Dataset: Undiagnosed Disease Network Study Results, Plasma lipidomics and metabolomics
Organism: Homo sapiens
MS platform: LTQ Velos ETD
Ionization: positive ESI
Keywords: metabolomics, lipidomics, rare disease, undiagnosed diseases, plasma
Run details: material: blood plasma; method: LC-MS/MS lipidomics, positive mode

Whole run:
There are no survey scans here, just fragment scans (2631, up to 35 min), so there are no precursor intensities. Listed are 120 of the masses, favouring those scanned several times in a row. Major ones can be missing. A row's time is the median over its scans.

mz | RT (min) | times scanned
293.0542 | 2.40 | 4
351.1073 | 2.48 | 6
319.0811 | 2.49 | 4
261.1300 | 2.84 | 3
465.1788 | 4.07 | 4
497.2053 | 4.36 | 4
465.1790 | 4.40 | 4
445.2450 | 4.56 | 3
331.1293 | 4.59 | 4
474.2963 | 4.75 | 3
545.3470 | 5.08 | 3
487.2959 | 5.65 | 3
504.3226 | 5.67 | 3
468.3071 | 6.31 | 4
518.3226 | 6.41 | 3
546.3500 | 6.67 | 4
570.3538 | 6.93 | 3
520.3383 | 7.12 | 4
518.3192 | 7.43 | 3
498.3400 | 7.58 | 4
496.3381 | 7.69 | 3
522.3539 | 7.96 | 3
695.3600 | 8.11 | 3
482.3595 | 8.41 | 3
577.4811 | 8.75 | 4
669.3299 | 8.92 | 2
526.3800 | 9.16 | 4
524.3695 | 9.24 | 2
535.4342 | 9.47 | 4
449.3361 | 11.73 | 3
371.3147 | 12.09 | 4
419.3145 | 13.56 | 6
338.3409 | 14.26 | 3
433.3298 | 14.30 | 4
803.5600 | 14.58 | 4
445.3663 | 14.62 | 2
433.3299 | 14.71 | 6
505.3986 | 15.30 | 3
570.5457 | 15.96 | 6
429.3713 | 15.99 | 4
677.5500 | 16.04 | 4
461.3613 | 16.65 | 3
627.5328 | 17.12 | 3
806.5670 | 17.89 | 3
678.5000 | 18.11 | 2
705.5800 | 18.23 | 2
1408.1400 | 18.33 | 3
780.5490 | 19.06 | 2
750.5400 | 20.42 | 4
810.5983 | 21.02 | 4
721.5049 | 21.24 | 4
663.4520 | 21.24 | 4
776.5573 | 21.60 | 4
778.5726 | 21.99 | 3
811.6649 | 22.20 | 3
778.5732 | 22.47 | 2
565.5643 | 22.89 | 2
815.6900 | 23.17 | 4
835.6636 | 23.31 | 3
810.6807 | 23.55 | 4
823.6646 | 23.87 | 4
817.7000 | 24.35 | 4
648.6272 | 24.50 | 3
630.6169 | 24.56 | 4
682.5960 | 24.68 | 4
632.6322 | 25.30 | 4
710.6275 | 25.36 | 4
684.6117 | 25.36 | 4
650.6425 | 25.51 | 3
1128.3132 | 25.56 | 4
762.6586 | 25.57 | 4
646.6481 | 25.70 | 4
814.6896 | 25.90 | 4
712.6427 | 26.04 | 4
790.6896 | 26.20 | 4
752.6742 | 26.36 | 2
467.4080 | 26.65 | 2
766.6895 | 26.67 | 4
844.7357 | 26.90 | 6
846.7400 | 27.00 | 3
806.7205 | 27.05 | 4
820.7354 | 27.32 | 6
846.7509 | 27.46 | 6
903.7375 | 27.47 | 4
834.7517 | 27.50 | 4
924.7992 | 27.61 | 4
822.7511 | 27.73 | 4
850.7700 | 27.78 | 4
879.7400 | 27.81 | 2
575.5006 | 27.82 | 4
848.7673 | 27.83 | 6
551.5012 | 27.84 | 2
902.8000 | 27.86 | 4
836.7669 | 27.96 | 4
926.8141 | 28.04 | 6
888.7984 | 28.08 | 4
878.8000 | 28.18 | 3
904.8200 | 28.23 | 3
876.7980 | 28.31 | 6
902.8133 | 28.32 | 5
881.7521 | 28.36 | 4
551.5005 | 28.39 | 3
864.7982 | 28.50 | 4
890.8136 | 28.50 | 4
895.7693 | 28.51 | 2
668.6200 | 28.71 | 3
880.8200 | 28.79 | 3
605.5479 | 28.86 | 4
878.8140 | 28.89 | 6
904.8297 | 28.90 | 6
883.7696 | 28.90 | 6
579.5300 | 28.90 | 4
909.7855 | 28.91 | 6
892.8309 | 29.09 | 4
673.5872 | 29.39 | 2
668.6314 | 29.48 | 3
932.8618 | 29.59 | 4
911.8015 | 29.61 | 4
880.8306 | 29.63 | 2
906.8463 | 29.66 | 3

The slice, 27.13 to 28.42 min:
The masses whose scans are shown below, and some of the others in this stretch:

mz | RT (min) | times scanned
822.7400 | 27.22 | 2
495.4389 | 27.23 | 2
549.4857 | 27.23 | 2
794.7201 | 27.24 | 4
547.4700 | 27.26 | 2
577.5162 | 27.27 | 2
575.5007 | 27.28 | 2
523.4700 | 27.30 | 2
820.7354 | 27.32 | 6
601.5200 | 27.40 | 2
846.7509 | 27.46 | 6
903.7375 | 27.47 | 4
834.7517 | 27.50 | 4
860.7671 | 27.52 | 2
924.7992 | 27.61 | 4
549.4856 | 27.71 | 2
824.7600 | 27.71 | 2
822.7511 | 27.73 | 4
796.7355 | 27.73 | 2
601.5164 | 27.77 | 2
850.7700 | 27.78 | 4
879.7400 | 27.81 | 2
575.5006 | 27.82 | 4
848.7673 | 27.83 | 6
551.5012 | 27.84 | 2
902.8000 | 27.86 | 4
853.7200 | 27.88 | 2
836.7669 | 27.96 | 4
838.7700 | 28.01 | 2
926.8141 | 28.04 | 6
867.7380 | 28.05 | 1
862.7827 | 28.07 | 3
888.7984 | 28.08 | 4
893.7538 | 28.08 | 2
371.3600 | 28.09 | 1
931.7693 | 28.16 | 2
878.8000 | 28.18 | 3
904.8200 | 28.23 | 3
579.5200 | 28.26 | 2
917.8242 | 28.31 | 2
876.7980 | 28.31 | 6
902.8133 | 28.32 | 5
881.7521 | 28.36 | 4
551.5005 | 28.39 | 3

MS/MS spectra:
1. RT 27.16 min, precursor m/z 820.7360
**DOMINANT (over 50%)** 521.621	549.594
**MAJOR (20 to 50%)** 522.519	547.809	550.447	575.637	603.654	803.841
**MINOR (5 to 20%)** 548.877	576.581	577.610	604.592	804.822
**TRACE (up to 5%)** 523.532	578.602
The ion is C51H98NO6+. A better scan would help confirm this.

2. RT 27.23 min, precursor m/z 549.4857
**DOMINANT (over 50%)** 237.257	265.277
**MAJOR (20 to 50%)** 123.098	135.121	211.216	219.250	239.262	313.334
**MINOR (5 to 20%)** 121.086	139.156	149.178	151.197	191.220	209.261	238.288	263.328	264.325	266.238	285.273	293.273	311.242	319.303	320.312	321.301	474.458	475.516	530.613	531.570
Best ion formula, uncertain: C35H65O4+.

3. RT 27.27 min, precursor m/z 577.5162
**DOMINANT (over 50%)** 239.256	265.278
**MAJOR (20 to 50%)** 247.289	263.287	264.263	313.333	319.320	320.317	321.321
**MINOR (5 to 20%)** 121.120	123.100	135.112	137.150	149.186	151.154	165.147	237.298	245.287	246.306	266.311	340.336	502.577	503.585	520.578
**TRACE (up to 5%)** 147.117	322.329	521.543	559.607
The ion is C37H69O4+. A better scan would help confirm this.

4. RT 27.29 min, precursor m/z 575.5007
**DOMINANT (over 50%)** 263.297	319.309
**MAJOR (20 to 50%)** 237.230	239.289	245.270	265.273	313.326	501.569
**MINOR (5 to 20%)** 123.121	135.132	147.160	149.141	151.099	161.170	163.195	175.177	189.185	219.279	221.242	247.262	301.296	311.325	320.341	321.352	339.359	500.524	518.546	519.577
Best ion formula, uncertain: C37H67O4+. A better scan would help confirm this.

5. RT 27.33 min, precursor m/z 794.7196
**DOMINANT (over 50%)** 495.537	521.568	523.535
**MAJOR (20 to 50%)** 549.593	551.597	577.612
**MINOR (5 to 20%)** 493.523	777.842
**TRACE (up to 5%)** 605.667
The ion is C49H96NO6+. A better scan would help confirm this.

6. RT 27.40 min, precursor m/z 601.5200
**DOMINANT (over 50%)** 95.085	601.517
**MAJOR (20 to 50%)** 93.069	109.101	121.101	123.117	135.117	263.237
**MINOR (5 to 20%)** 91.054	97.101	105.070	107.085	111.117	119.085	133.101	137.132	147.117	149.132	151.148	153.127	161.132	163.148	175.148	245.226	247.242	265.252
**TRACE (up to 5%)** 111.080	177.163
C39H69O4+; most likely C39H70O5 as [M+H-H2O]+. No structure assigned. Estimated probability 0.84.
Annotated peaks: m/z 601.517 C39H69O4+ (precursor) | m/z 265.252 C18H33O+ | m/z 263.237 C18H31O+ | m/z 247.242 C18H31+ | m/z 245.226 C18H29+ | m/z 177.163 C13H21+ | m/z 175.148 C13H19+ | m/z 163.148 C12H19+ | m/z 161.132 C12H17+ | m/z 153.127 C10H17O+ | m/z 151.148 C11H19+ | m/z 149.132 C11H17+ | m/z 147.117 C11H15+ | m/z 137.132 C10H17+ | m/z 135.117 C10H15+ | m/z 133.101 C10H13+ | m/z 123.117 C9H15+ | m/z 121.101 C9H13+ | m/z 119.085 C9H11+ | m/z 111.117 C8H15+ | m/z 111.080 C7H11O+ | m/z 109.101 C8H13+ | m/z 107.085 C8H11+ | m/z 105.070 C8H9+ | m/z 97.101 C7H13+ | m/z 95.085 C7H11+ | m/z 93.069 C7H9+ | m/z 91.054 C7H7+

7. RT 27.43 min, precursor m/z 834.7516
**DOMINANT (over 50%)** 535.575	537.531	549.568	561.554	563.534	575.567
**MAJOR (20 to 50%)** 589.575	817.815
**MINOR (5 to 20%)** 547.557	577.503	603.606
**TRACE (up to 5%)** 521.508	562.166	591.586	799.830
Best ion formula, uncertain: C52H100NO6+. A better scan would help confirm this.

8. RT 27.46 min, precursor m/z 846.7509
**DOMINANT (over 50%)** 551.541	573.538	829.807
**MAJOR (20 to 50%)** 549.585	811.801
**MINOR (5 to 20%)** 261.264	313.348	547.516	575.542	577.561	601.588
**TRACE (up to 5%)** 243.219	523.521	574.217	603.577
The ion is C53H100NO6+. A better scan would help confirm this.

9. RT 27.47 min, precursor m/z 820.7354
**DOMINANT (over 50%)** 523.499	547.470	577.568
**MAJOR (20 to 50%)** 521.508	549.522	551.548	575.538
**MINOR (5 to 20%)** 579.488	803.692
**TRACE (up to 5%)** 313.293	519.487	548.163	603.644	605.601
The ion is C51H98NO6+.

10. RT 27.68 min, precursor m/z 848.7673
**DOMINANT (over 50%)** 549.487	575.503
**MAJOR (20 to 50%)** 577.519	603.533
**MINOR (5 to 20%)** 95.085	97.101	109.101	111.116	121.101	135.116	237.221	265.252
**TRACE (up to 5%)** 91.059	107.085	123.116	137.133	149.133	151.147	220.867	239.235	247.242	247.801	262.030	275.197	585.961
[M+NH4]+ of TG 50:2, C53H98O6 (rule-based lipid annotation). Sum composition; the individual chains are not resolved.
Annotated peaks: m/z 603.533 C39H71O4+ | m/z 577.519 C37H69O4+ | m/z 575.503 C37H67O4+ | m/z 549.487 C35H65O4+ | m/z 265.252 C18H33O+ | m/z 237.221 C16H29O+ | m/z 135.116 C10H15+ | m/z 123.116 C9H15+ | m/z 121.101 C9H13+ | m/z 111.116 C8H15+ | m/z 109.101 C8H13+ | m/z 97.101 C7H13+ | m/z 95.085 C7H11+

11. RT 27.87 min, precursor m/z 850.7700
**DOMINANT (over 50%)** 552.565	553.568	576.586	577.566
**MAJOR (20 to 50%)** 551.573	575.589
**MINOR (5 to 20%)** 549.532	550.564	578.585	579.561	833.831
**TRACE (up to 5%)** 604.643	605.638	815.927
Best ion formula, uncertain: C53H102NO6+. The selected precursor is its M+2 isotope peak.

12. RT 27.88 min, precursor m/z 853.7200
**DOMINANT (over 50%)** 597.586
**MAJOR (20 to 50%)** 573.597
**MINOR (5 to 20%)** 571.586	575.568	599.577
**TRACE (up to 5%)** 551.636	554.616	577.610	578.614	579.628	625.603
This mass peaks at the same time as that of scan 10, and together they fit one molecule, C53H98O6, as [M+NH4]+ there and [M+Na]+ here. That would make the ion C53H98NaO6+.

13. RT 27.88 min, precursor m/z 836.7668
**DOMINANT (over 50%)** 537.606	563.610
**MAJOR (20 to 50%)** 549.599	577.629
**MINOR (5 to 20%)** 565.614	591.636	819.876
The ion is C52H102NO6+. A better scan would help confirm this.

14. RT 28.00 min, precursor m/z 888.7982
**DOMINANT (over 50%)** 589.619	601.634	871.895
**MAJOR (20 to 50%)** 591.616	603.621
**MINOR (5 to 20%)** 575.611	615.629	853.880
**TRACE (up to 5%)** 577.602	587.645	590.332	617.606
Best ion formula, uncertain: C56H106NO6+.

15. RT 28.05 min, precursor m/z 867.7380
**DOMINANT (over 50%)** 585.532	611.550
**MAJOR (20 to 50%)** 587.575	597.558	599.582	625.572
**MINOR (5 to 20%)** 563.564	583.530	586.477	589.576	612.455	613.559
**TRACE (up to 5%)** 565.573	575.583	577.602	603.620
The ion is C54H100NaO6+. A better scan would help confirm this.

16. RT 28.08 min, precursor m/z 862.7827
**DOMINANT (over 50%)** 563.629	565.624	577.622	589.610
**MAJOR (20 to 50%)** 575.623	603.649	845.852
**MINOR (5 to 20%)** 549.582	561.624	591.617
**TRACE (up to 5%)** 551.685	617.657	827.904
Best ion formula, uncertain: C54H104NO6+. A better scan would help confirm this.

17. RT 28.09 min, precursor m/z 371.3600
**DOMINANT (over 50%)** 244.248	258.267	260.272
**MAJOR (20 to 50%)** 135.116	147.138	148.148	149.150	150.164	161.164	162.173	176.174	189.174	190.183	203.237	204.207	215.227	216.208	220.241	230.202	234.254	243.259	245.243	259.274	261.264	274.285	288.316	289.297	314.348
Fragments with one fitting formula: 161.164 C8H21N2O+, 147.138 C8H19O2+, 135.116 C10H15+.

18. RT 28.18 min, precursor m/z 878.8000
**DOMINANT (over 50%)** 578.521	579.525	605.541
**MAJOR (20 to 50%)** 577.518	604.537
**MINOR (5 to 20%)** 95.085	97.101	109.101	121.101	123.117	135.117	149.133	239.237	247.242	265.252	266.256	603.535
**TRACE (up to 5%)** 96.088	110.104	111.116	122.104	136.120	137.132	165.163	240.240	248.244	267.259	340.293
Fragments with one fitting formula: 149.133 C11H17+, 135.117 C10H15+, 123.117 C9H15+, 121.101 C9H13+, 109.101 C8H13+, 97.101 C7H13+, 95.085 C7H11+.

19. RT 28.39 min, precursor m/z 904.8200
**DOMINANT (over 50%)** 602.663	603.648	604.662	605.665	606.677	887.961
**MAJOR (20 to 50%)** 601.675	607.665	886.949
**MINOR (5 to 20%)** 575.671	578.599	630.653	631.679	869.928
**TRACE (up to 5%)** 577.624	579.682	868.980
Best ion formula, uncertain: C57H108NO6+. The selected precursor is its M+2 isotope peak.

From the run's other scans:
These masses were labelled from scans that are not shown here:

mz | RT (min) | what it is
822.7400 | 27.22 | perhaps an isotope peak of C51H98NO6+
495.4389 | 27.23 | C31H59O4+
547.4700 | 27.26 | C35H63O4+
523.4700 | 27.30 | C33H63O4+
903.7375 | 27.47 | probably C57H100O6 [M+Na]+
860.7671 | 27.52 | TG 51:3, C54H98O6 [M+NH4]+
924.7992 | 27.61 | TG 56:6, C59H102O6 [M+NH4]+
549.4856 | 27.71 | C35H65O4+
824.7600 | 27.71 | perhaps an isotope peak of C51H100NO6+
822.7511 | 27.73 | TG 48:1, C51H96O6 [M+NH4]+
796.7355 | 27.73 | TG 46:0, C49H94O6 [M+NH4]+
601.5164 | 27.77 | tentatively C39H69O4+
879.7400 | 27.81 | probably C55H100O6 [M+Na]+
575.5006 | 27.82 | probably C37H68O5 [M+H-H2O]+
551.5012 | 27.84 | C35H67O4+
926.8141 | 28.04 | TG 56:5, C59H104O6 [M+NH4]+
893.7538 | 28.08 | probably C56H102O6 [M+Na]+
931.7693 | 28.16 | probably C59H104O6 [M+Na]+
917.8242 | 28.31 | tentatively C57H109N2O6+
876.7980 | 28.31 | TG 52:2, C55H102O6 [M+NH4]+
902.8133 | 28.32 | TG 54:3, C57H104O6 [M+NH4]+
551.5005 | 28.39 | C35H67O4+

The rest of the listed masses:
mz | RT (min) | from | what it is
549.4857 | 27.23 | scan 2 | tentatively C35H65O4+
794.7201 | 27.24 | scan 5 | probably C49H96NO6+
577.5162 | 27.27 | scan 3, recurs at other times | probably C37H69O4+ (perhaps background, or a peak's tail)
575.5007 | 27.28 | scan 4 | tentatively C37H67O4+
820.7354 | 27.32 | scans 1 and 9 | probably C51H98NO6+
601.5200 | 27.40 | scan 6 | probably C39H70O5 [M+H-H2O]+
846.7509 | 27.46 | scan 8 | probably C53H100NO6+
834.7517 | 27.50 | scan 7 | tentatively C52H100NO6+
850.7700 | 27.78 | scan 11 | perhaps an isotope peak of C53H102NO6+
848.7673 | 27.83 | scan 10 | TG 50:2, C53H98O6 [M+NH4]+
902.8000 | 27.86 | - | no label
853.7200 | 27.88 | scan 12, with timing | probably [M+Na]+ of the molecule that gives 848.7673 (TG 50:2)
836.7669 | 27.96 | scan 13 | probably C52H102NO6+
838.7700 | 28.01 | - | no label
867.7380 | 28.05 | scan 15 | probably C54H100NaO6+
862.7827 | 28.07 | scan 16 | tentatively C54H104NO6+
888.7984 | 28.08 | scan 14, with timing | probably [M+NH4]+ of the molecule that gives 893.7538 (C56H102O6)
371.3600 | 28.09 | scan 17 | no label
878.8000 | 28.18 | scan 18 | no label
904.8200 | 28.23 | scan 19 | perhaps an isotope peak of C57H108NO6+
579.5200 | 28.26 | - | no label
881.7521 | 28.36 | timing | probably [M+Na]+ of the molecule that gives 876.7980 (TG 52:2)

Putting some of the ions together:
- At 27.83 min, 2 masses probably come from one molecule, TG 50:2 (C53H98O6): 848.7673 [M+NH4]+ and 853.7200 [M+Na]+.
- At 28.08 min, 2 masses probably come from one molecule, C56H102O6: 893.7538 [M+Na]+ and 888.7984 [M+NH4]+.
- At 28.31 min, 2 masses probably come from one molecule, TG 52:2 (C55H102O6): 876.7980 [M+NH4]+ and 881.7521 [M+Na]+.